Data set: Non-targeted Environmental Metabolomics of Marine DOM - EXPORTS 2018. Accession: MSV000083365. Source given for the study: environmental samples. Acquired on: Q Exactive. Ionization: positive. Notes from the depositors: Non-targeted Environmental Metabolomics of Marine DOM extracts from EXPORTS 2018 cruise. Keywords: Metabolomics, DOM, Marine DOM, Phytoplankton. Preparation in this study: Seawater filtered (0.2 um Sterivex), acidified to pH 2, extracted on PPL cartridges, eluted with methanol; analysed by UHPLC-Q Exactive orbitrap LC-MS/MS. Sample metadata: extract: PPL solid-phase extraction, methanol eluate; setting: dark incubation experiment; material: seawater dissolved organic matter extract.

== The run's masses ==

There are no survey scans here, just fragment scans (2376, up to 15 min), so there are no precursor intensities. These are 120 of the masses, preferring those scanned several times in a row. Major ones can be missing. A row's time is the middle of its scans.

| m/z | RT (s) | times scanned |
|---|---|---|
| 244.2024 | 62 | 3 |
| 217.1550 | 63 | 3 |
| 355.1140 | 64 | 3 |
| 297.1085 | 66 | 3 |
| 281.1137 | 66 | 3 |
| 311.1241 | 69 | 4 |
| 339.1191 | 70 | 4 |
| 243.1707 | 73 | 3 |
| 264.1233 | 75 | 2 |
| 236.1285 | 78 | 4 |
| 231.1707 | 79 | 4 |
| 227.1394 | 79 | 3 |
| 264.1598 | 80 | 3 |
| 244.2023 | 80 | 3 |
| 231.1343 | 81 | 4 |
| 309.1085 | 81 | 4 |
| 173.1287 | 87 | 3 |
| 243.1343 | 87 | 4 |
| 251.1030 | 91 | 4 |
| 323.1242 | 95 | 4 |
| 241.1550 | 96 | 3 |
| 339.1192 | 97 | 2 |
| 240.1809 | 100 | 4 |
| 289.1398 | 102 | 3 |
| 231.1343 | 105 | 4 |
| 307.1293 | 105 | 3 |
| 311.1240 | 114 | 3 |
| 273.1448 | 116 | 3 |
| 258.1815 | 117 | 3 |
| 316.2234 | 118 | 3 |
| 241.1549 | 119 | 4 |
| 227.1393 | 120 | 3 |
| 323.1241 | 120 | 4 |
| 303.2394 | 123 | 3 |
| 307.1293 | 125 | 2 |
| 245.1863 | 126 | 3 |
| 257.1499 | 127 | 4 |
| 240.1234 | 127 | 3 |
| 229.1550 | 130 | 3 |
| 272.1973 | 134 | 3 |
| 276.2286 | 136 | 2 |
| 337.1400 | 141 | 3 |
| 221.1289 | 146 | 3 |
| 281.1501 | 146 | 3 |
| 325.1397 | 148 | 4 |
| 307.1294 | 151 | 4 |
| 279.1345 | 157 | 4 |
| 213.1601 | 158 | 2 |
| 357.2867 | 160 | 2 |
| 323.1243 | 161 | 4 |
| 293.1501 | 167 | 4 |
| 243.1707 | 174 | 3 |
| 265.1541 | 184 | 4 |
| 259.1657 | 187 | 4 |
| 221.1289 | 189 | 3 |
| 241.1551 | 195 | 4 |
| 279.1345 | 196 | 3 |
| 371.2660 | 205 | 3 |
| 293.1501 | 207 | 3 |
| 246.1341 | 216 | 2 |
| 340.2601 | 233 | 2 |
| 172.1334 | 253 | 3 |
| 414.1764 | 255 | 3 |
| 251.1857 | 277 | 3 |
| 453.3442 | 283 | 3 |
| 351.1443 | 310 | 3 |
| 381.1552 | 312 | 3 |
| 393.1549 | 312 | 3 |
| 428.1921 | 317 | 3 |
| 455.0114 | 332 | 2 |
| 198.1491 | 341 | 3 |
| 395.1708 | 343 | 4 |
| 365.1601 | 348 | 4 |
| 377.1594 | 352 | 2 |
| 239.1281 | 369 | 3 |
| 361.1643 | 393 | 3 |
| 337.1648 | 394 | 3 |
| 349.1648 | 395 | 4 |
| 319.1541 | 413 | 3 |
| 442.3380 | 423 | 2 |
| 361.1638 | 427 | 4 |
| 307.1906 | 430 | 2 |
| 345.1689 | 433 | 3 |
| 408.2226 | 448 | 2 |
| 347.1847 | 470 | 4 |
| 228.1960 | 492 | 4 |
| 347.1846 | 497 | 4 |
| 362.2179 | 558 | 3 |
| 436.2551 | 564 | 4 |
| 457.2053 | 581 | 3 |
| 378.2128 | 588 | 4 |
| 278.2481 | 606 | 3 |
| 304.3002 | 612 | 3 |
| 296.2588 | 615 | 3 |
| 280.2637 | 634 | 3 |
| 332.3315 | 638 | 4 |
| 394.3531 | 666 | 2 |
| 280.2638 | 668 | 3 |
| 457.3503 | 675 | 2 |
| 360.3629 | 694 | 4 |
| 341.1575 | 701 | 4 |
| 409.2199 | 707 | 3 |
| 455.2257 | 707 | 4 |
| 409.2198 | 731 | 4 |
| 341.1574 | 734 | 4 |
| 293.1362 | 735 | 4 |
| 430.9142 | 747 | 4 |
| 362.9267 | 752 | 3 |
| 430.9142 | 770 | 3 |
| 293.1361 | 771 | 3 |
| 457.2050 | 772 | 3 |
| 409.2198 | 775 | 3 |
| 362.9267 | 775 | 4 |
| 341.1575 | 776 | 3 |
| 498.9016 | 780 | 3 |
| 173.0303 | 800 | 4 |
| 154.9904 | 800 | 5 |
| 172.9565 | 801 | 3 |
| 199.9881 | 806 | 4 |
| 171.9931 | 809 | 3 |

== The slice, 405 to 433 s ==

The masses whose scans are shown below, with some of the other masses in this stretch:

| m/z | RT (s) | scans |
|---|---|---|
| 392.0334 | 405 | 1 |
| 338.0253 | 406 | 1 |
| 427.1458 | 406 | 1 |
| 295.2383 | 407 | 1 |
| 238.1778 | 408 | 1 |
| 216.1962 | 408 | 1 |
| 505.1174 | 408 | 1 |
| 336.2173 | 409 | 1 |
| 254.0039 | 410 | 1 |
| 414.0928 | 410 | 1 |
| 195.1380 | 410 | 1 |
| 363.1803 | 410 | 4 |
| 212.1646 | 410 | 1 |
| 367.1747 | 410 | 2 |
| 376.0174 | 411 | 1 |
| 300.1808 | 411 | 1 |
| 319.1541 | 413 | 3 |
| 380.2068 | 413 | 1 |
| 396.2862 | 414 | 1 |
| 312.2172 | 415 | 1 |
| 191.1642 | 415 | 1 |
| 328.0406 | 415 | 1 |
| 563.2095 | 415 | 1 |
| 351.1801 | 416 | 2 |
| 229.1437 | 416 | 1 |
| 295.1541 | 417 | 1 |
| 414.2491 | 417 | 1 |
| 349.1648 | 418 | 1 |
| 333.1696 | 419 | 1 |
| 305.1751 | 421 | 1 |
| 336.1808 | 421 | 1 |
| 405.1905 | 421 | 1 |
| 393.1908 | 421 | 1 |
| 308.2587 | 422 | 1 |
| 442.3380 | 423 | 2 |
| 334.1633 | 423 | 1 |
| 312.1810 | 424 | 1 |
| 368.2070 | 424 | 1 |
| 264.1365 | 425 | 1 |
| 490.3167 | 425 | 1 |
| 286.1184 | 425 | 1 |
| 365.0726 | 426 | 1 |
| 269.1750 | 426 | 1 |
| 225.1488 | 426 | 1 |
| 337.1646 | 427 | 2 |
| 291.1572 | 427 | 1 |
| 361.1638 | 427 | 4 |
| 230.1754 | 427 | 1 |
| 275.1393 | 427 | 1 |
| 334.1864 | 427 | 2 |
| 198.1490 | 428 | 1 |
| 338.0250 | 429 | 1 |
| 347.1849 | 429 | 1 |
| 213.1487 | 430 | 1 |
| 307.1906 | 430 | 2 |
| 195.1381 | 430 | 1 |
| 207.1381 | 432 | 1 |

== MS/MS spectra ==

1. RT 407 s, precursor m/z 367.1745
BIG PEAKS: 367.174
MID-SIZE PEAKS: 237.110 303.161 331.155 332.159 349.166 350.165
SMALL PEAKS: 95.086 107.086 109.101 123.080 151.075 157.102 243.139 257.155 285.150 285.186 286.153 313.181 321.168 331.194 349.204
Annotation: Ion formula probably C19H27O7+.

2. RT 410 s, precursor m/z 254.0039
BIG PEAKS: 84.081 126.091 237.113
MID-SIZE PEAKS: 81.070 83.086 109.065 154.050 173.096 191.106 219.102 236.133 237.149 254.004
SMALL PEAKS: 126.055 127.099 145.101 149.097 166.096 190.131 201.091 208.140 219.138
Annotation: Formula: undetermined. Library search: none.

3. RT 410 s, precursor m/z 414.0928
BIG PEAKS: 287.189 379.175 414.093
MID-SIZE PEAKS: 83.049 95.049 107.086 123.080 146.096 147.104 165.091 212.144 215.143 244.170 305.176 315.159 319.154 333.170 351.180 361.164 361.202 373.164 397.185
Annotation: By mass alone: 165.091 C10H13O2+, 146.096 C10H12N+, 107.086 C8H11+, 95.049 C6H7O+, 83.049 C5H7O+. Formula: undetermined. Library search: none.

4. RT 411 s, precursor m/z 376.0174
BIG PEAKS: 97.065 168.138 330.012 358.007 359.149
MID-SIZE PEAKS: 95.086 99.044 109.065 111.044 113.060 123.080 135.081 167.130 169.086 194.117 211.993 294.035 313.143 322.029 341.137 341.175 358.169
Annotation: Losses from the precursor: H2O to 358.007, CH2O2 to 330.012. By mass alone: 169.086 C9H13O3+, 168.138 C10H18NO+, 135.081 C9H11O+, 113.060 C6H9O2+, 111.044 C6H7O2+, 109.065 C7H9O+, 99.044 C5H7O2+, 97.065 C6H9O+, 95.086 C7H11+. Formula: undetermined. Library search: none.

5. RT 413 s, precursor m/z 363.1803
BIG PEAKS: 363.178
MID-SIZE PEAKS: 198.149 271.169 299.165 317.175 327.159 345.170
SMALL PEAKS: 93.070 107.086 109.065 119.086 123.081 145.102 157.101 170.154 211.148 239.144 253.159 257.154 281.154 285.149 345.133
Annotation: Losses from the precursor: H2O to 345.170, 2 H2O to 327.159, CH2O2 to 317.175, CH2O2 + H2O to 299.165. By mass alone: 170.154 C10H20NO+, 157.101 C12H13+, 145.102 C11H13+, 119.086 C9H11+, 109.065 C7H9O+, 107.086 C8H11+, 93.070 C7H9+. Formula: undetermined. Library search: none.

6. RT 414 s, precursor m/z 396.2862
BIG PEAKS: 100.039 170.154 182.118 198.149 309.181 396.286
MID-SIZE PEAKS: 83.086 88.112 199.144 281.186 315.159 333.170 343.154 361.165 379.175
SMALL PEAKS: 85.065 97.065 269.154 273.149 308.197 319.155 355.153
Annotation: Likely formula C21H37N3O4 ([M+H]+, ion C21H38N3O4+).
Annotated peaks: m/z 83.086 C6H11+ | m/z 85.065 C5H9O+ | m/z 88.112 C5H14N+ | m/z 97.065 C6H9O+ | m/z 100.039 C4H6NO2+ | m/z 170.154 C10H20NO+ | m/z 182.118 C10H16NO2+ | m/z 198.149 C11H20NO2+ (loss of C10H18N2O2) | m/z 199.144 C10H19N2O2+ (loss of C11H19NO2) | m/z 281.186 C15H25N2O3+ (loss of C6H13NO) | m/z 308.197 C16H26N3O3+ (loss of C5H12O) | m/z 309.181 C16H25N2O4+ (loss of C5H13N) | m/z 396.286 precursor

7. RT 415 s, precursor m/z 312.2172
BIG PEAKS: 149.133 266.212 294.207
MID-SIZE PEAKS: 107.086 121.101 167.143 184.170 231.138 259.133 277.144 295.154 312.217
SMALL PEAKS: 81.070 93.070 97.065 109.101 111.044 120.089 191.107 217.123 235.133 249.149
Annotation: Composition C17H30NO4+; not identified further.
Annotated peaks: m/z 81.070 C6H9+ | m/z 93.070 C7H9+ | m/z 97.065 C6H9O+ | m/z 107.086 C8H11+ | m/z 109.101 C8H13+ | m/z 111.044 C6H7O2+ | m/z 121.101 C9H13+ (loss of C8H17NO4) | m/z 149.133 C11H17+ (loss of C6H13NO4) | m/z 167.143 C11H19O+ (loss of C6H11NO3) | m/z 184.170 C11H22NO+ (loss of C6H8O3) | m/z 217.123 C14H17O2+ | m/z 231.138 C15H19O2+ | m/z 235.133 C14H19O3+ | m/z 249.149 C15H21O3+ | m/z 266.212 C16H28NO2+ (loss of CH2O2) | m/z 294.207 C17H28NO3+ (loss of H2O) | m/z 312.217 precursor

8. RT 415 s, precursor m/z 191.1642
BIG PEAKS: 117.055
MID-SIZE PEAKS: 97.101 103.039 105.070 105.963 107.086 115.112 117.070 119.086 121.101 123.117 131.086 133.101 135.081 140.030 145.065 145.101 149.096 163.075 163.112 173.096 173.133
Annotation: Ion formula probably C10H23O3+. Much of the strong signal is not assigned to this ion.

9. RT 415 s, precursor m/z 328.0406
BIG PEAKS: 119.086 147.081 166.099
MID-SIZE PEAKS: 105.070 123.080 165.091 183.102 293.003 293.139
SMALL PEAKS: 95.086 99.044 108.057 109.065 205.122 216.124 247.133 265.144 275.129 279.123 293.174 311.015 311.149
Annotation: Losses from the precursor: H2O + NH3 to 293.003. By mass alone: 119.086 C9H11+, 109.065 C7H9O+, 105.070 C8H9+, 95.086 C7H11+. Ranked ion formulas (unconfirmed): C14H15ClNO4S+, score 0.40. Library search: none.

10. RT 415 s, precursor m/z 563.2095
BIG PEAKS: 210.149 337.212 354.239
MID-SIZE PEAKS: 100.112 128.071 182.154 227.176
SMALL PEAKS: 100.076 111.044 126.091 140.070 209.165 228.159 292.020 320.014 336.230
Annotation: By mass alone: 140.070 C7H10NO2+, 128.071 C6H10NO2+, 111.044 C6H7O2+, 100.112 C6H14N+, 100.076 C5H10NO+. Formula: undetermined. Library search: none.

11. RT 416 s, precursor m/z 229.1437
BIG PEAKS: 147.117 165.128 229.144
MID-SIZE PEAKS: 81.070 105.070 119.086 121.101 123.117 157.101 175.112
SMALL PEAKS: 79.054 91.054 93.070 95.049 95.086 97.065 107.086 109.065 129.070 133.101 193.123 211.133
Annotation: C12H20O4, [M+H]+: FA 12:2;O2 or an isomer (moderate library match). Class: fatty acid.
Annotated peaks: m/z 79.054 C6H7+ (loss of C6H14O4) | m/z 81.070 C6H9+ (loss of C6H12O4) | m/z 91.054 C7H7+ | m/z 93.070 C7H9+ (loss of C5H12O4) | m/z 95.049 C6H7O+ (loss of C6H14O3) | m/z 95.086 C7H11+ (loss of C5H10O4) | m/z 97.065 C6H9O+ (loss of C6H12O3) | m/z 105.070 C8H9+ | m/z 107.086 C8H11+ (loss of C4H10O4) | m/z 109.065 C7H9O+ (loss of C5H12O3) | m/z 119.086 C9H11+ | m/z 121.101 C9H13+ (loss of C3H8O4) | m/z 123.117 C9H15+ (loss of C3H6O4) | m/z 129.070 C10H9+ | m/z 133.101 C10H13+ | m/z 147.117 C11H15+ | m/z 157.101 C12H13+ | m/z 165.128 C11H17O+ (loss of CH2O2 + H2O) | m/z 175.112 C12H15O+ (loss of 3 H2O) | m/z 193.123 C12H17O2+ (loss of 2 H2O) | m/z 229.144 precursor

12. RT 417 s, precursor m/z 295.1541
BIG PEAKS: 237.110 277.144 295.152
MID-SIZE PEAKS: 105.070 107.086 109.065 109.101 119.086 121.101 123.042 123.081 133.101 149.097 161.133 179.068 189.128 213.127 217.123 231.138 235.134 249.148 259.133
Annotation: Losses from the precursor: H2O to 277.144, 2 H2O to 259.133, CH2O2 to 249.148, CH2O2 + H2O to 231.138. By mass alone: 161.133 C12H17+, 149.097 C10H13O+, 133.101 C10H13+, 121.101 C9H13+, 119.086 C9H11+, 109.101 C8H13+, 109.065 C7H9O+, 107.086 C8H11+, 105.070 C8H9+. Formula: undetermined. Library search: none.

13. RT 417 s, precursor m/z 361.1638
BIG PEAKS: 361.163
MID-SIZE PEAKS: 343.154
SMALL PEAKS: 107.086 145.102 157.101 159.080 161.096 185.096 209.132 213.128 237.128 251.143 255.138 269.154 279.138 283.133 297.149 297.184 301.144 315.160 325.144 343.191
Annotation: Losses from the precursor: H2O to 343.154, 2 H2O to 325.144, C2H4O2 to 301.144, CH2O2 + H2O to 297.149. By mass alone: 159.080 C11H11O+, 157.101 C12H13+, 145.102 C11H13+, 107.086 C8H11+. Formula: undetermined. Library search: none.

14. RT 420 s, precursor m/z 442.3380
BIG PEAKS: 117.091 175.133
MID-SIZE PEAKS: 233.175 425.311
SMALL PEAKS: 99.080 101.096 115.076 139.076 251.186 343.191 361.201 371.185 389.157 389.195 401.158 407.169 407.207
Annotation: Likely PPG (7), CC(O)COC(C)COC(C)COC(C)COC(C)COC(C)COC(C)CO (C21H44O8, [M+NH4]+). Class: Organooxygen compounds.
Chance of each structure for C21H44O8 [M+NH4]+: PPG (7), CC(O)COC(C)COC(C)COC(C)COC(C)COC(C)COC(C)CO, p=0.73 | CC(O)COCC(C)OCC(C)OCC(C)OCC(C)OCC(C)OCC(C)O, p=0.04 | none of these, p=0.23
Annotated peaks: m/z 115.076 C6H11O2+ | m/z 117.091 C6H13O2+ | m/z 175.133 C9H19O3+ | m/z 233.175 C12H25O4+ | m/z 251.186 C12H27O5+ (loss of C9H21NO3) | m/z 425.311 C21H45O8+ (loss of NH3)

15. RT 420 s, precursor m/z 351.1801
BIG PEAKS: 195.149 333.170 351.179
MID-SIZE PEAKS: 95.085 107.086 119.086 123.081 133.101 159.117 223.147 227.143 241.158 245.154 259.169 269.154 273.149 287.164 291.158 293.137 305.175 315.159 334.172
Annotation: Likely formula C19H26O6 ([M+H]+, ion C19H27O6+).
Annotated peaks: m/z 95.085 C7H11+ | m/z 107.086 C8H11+ | m/z 119.086 C9H11+ | m/z 133.101 C10H13+ | m/z 159.117 C12H15+ (loss of C7H12O6) | m/z 227.143 C16H19O+ (loss of C3H8O5) | m/z 245.154 C16H21O2+ (loss of C3H6O4) | m/z 259.169 C17H23O2+ (loss of C2H4O4) | m/z 269.154 C18H21O2+ | m/z 273.149 C17H21O3+ (loss of C2H6O3) | m/z 287.164 C18H23O3+ (loss of CH2O2 + H2O) | m/z 305.175 C18H25O4+ (loss of CH2O2) | m/z 315.159 C19H23O4+ (loss of 2 H2O) | m/z 333.170 C19H25O5+ (loss of H2O) | m/z 351.179 precursor

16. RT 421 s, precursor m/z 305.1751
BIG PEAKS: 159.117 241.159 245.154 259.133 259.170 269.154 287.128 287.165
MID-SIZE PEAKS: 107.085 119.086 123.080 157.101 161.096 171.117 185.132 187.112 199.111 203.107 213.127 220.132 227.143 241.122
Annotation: Losses from the precursor: H2O to 287.165, 2 H2O to 269.154, CH2O2 to 259.170, C2H6O to 259.133. By mass alone: 171.117 C13H15+, 159.117 C12H15+, 157.101 C12H13+, 119.086 C9H11+, 107.085 C8H11+. Formula: undetermined. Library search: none.

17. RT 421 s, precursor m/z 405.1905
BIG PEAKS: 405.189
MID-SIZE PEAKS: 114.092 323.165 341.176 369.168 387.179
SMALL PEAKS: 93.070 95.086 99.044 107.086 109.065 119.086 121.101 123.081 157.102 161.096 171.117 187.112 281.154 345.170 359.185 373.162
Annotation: Likely formula C22H28O7 ([M+H]+, ion C22H29O7+).
Annotated peaks: m/z 93.070 C7H9+ | m/z 95.086 C7H11+ | m/z 99.044 C5H7O2+ | m/z 107.086 C8H11+ | m/z 109.065 C7H9O+ | m/z 119.086 C9H11+ | m/z 121.101 C9H13+ | m/z 157.102 C12H13+ | m/z 161.096 C11H13O+ | m/z 171.117 C13H15+ | m/z 187.112 C13H15O+ | m/z 281.154 C19H21O2+ (loss of C3H8O5) | m/z 323.165 C21H23O3+ | m/z 341.176 C21H25O4+ (loss of CH2O2 + H2O) | m/z 345.170 C20H25O5+ (loss of C2H4O2) | m/z 359.185 C21H27O5+ (loss of CH2O2) | m/z 405.189 precursor

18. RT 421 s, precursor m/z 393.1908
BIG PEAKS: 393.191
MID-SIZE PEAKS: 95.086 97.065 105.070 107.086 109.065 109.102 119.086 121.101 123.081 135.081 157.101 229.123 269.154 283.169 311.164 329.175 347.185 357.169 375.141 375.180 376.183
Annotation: Likely formula C21H28O7 ([M+H]+, ion C21H29O7+).
Annotated peaks: m/z 95.086 C7H11+ | m/z 97.065 C6H9O+ | m/z 105.070 C8H9+ | m/z 107.086 C8H11+ | m/z 109.065 C7H9O+ | m/z 109.102 C8H13+ | m/z 119.086 C9H11+ | m/z 121.101 C9H13+ | m/z 135.081 C9H11O+ | m/z 157.101 C12H13+ | m/z 229.123 C15H17O2+ (loss of C6H12O5) | m/z 269.154 C18H21O2+ (loss of C3H8O5) | m/z 283.169 C19H23O2+ (loss of C2H6O5) | m/z 311.164 C20H23O3+ | m/z 329.175 C20H25O4+ (loss of CH2O2 + H2O) | m/z 347.185 C20H27O5+ (loss of CH2O2) | m/z 357.169 C21H25O5+ (loss of 2 H2O) | m/z 393.191 precursor

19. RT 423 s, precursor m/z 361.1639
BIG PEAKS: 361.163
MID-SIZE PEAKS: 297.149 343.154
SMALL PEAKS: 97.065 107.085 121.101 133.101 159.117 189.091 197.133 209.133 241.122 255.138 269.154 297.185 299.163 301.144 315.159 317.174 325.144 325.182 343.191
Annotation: Losses from the precursor: H2O to 343.154, CO2 to 317.174, CH2O2 to 315.159, CH2O2 + H2O to 297.149. Ranked ion formulas (unconfirmed): C20H25O6+, score 0.81; C12H29N2O8S+, score 0.09. The first would be C20H24O6 as [M+H]+. Under C20H25O6+: assigned product ions: 343.154 C20H23O5+, 325.144 C20H21O4+, 315.159 C19H23O4+, 301.144 C18H21O4+, 297.149 C19H21O3+, 269.154 C18H21O2+, 255.138 C17H19O2+, 241.122 C16H17O2+, 209.133 C16H17+, 197.133 C15H17+, 189.091 C12H13O2+, 159.117 C12H15+, 133.101 C10H13+, 121.101 C9H13+, 107.085 C8H11+, 97.065 C6H9O+. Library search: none.

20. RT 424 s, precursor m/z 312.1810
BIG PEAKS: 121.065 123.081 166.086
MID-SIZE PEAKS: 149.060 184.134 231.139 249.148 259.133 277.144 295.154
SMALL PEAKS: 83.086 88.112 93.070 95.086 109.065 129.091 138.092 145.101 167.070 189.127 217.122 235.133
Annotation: Composition C16H26NO5+; not identified further.
Annotated peaks: m/z 83.086 C6H11+ | m/z 93.070 C7H9+ | m/z 95.086 C7H11+ | m/z 109.065 C7H9O+ | m/z 121.065 C8H9O+ (loss of C8H17NO4) | m/z 129.091 C7H13O2+ (loss of C9H13NO3) | m/z 145.101 C11H13+ (loss of C5H13NO5) | m/z 149.060 C9H9O2+ (loss of C7H17NO3) | m/z 166.086 C9H12NO2+ (loss of C7H14O3) | m/z 167.070 C9H11O3+ (loss of C7H15NO2) | m/z 184.134 C10H18NO2+ (loss of C6H8O3) | m/z 189.127 C13H17O+ (loss of C3H9NO4) | m/z 217.122 C14H17O2+ | m/z 231.139 C15H19O2+ | m/z 235.133 C14H19O3+ (loss of C2H7NO2) | m/z 249.148 C15H21O3+ (loss of CH5NO2) | m/z 259.133 C16H19O3+ (loss of 2 H2O + NH3) | m/z 277.144 C16H21O4+ (loss of H2O + NH3) | m/z 295.154 C16H23O5+ (loss of NH3)

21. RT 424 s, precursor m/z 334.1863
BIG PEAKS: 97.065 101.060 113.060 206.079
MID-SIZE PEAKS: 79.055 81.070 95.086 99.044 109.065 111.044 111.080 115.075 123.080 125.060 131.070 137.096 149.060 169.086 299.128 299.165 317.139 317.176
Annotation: Likely formula C15H24O7 ([M+NH4]+, ion C15H28NO7+). A better scan would help confirm this.
Annotated peaks: m/z 79.055 C6H7+ | m/z 81.070 C6H9+ | m/z 95.086 C7H11+ | m/z 97.065 C6H9O+ | m/z 99.044 C5H7O2+ | m/z 101.060 C5H9O2+ | m/z 109.065 C7H9O+ | m/z 111.044 C6H7O2+ | m/z 111.080 C7H11O+ | m/z 113.060 C6H9O2+ | m/z 115.075 C6H11O2+ | m/z 125.060 C7H9O2+ | m/z 131.070 C6H11O3+ | m/z 137.096 C9H13O+ (loss of C6H15NO6) | m/z 149.060 C9H9O2+ | m/z 169.086 C9H13O3+ (loss of C6H15NO4)

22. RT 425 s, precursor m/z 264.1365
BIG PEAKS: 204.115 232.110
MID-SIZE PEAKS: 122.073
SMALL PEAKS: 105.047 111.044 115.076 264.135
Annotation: Ion formula probably C12H23ClNO3+.
Annotated peaks: m/z 105.047 C5H10Cl+ (loss of C7H13NO3) | m/z 111.044 C6H7O2+ | m/z 122.073 C5H13ClN+ (loss of C7H10O3) | m/z 204.115 C10H19ClNO+ (loss of C2H4O2) | m/z 232.110 C11H19ClNO2+ (loss of CH4O) | m/z 264.135 precursor

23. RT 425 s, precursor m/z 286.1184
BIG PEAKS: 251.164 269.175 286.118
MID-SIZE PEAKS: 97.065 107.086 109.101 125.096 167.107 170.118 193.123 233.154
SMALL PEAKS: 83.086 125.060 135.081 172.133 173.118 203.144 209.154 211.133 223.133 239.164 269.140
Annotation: By mass alone: 172.133 C9H18NO2+, 170.118 C9H16NO2+, 167.107 C10H15O2+, 135.081 C9H11O+, 125.096 C8H13O+, 125.060 C7H9O2+, 109.101 C8H13+, 107.086 C8H11+, 97.065 C6H9O+, 83.086 C6H11+. Formula: undetermined. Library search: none.

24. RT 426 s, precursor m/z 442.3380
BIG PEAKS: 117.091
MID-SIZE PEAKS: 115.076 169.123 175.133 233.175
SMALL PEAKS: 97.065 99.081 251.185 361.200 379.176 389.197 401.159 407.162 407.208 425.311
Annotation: Likely PPG (7), CC(O)COC(C)COC(C)COC(C)COC(C)COC(C)COC(C)CO (C21H44O8, [M+NH4]+).
Chance of each structure for C21H44O8 [M+NH4]+: PPG (7), CC(O)COC(C)COC(C)COC(C)COC(C)COC(C)COC(C)CO, p=0.73 | CC(O)COCC(C)OCC(C)OCC(C)OCC(C)OCC(C)OCC(C)O, p=0.04 | none of these, p=0.23
Annotated peaks: m/z 99.081 C6H11O+ | m/z 115.076 C6H11O2+ | m/z 117.091 C6H13O2+ | m/z 169.123 C10H17O2+ | m/z 175.133 C9H19O3+ | m/z 233.175 C12H25O4+ | m/z 251.185 C12H27O5+ (loss of C9H21NO3) | m/z 425.311 C21H45O8+ (loss of NH3)

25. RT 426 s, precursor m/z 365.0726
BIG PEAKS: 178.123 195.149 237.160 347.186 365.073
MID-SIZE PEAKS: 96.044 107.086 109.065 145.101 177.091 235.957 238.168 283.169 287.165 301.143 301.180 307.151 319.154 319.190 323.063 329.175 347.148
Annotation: Losses from the precursor: C2H2O to 323.063. By mass alone: 145.101 C11H13+, 109.065 C7H9O+, 107.086 C8H11+, 96.044 C5H6NO+. Formula: undetermined. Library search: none.

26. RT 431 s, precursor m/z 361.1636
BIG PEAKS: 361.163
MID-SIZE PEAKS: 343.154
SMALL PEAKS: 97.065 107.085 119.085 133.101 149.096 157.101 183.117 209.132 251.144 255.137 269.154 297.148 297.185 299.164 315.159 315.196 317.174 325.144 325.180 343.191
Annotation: Losses from the precursor: H2O to 343.154, 2 H2O to 325.144, CH2O2 to 315.159, CH2O2 + H2O to 297.148. By mass alone: 157.101 C12H13+, 149.096 C10H13O+, 133.101 C10H13+, 119.085 C9H11+, 107.085 C8H11+, 97.065 C6H9O+. Formula: undetermined. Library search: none.

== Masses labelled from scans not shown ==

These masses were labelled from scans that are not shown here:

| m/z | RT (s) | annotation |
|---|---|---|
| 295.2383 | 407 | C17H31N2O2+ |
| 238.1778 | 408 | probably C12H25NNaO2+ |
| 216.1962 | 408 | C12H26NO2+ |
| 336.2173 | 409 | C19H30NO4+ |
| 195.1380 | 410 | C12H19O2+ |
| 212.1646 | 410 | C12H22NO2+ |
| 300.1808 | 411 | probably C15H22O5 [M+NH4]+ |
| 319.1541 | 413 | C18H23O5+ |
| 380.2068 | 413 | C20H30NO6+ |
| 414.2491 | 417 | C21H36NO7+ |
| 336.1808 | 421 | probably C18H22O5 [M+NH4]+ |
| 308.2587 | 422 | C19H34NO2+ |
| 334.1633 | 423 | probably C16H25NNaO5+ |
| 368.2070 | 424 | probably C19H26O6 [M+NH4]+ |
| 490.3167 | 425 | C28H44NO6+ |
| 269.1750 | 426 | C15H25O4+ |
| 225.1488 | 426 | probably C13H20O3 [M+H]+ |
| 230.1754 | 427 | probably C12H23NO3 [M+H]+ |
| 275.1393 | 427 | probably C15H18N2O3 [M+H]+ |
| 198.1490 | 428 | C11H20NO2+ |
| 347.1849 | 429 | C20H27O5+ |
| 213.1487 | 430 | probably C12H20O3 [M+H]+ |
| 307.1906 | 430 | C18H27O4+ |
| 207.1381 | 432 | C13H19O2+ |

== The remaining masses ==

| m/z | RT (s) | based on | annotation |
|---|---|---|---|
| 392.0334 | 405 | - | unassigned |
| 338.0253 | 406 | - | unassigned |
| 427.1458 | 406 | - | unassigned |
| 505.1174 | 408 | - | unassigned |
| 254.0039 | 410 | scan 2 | unassigned |
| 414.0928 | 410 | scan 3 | unassigned |
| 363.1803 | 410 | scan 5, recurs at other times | unassigned (perhaps background, or a peak's tail) |
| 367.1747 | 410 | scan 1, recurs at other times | tentatively C19H27O7+ (perhaps background, or a peak's tail) |
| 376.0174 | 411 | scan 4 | unassigned |
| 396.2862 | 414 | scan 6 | probably C21H37N3O4 [M+H]+ |
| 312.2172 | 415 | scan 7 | C17H30NO4+ |
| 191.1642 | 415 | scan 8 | tentatively C10H23O3+ (the spectrum may be mixed) |
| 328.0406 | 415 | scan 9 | unassigned |
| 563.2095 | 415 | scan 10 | unassigned |
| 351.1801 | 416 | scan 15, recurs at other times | probably C19H26O6 [M+H]+ (perhaps background, or a peak's tail) |
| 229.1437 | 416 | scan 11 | tentatively FA 12:2;O2 or an isomer, C12H20O4 [M+H]+ |
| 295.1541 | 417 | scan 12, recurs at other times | unassigned (perhaps background, or a peak's tail) |
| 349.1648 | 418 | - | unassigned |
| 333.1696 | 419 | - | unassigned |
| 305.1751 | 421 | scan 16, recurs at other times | unassigned (perhaps background, or a peak's tail) |
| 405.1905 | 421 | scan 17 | probably C22H28O7 [M+H]+ |
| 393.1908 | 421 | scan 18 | probably C21H28O7 [M+H]+ |
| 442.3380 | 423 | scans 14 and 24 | likely PPG (7), C21H44O8 [M+NH4]+, usually a lab contaminant |
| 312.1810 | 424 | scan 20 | C16H26NO5+ |
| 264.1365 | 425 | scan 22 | tentatively C12H23ClNO3+ |
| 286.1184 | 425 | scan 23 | unassigned |
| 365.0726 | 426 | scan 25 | unassigned |
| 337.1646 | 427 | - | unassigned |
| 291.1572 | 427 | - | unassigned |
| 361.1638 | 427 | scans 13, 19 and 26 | unassigned |
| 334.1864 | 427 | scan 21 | probably C15H24O7 [M+NH4]+ |
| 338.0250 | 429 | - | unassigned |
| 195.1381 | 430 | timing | probably [M+H-H2O]+ of the molecule that gives 213.1487 (C12H20O3) |

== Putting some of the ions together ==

- At 430 s, 2 masses probably come from one molecule, C12H20O3: 213.1487 [M+H]+ and 195.1381 [M+H-H2O]+.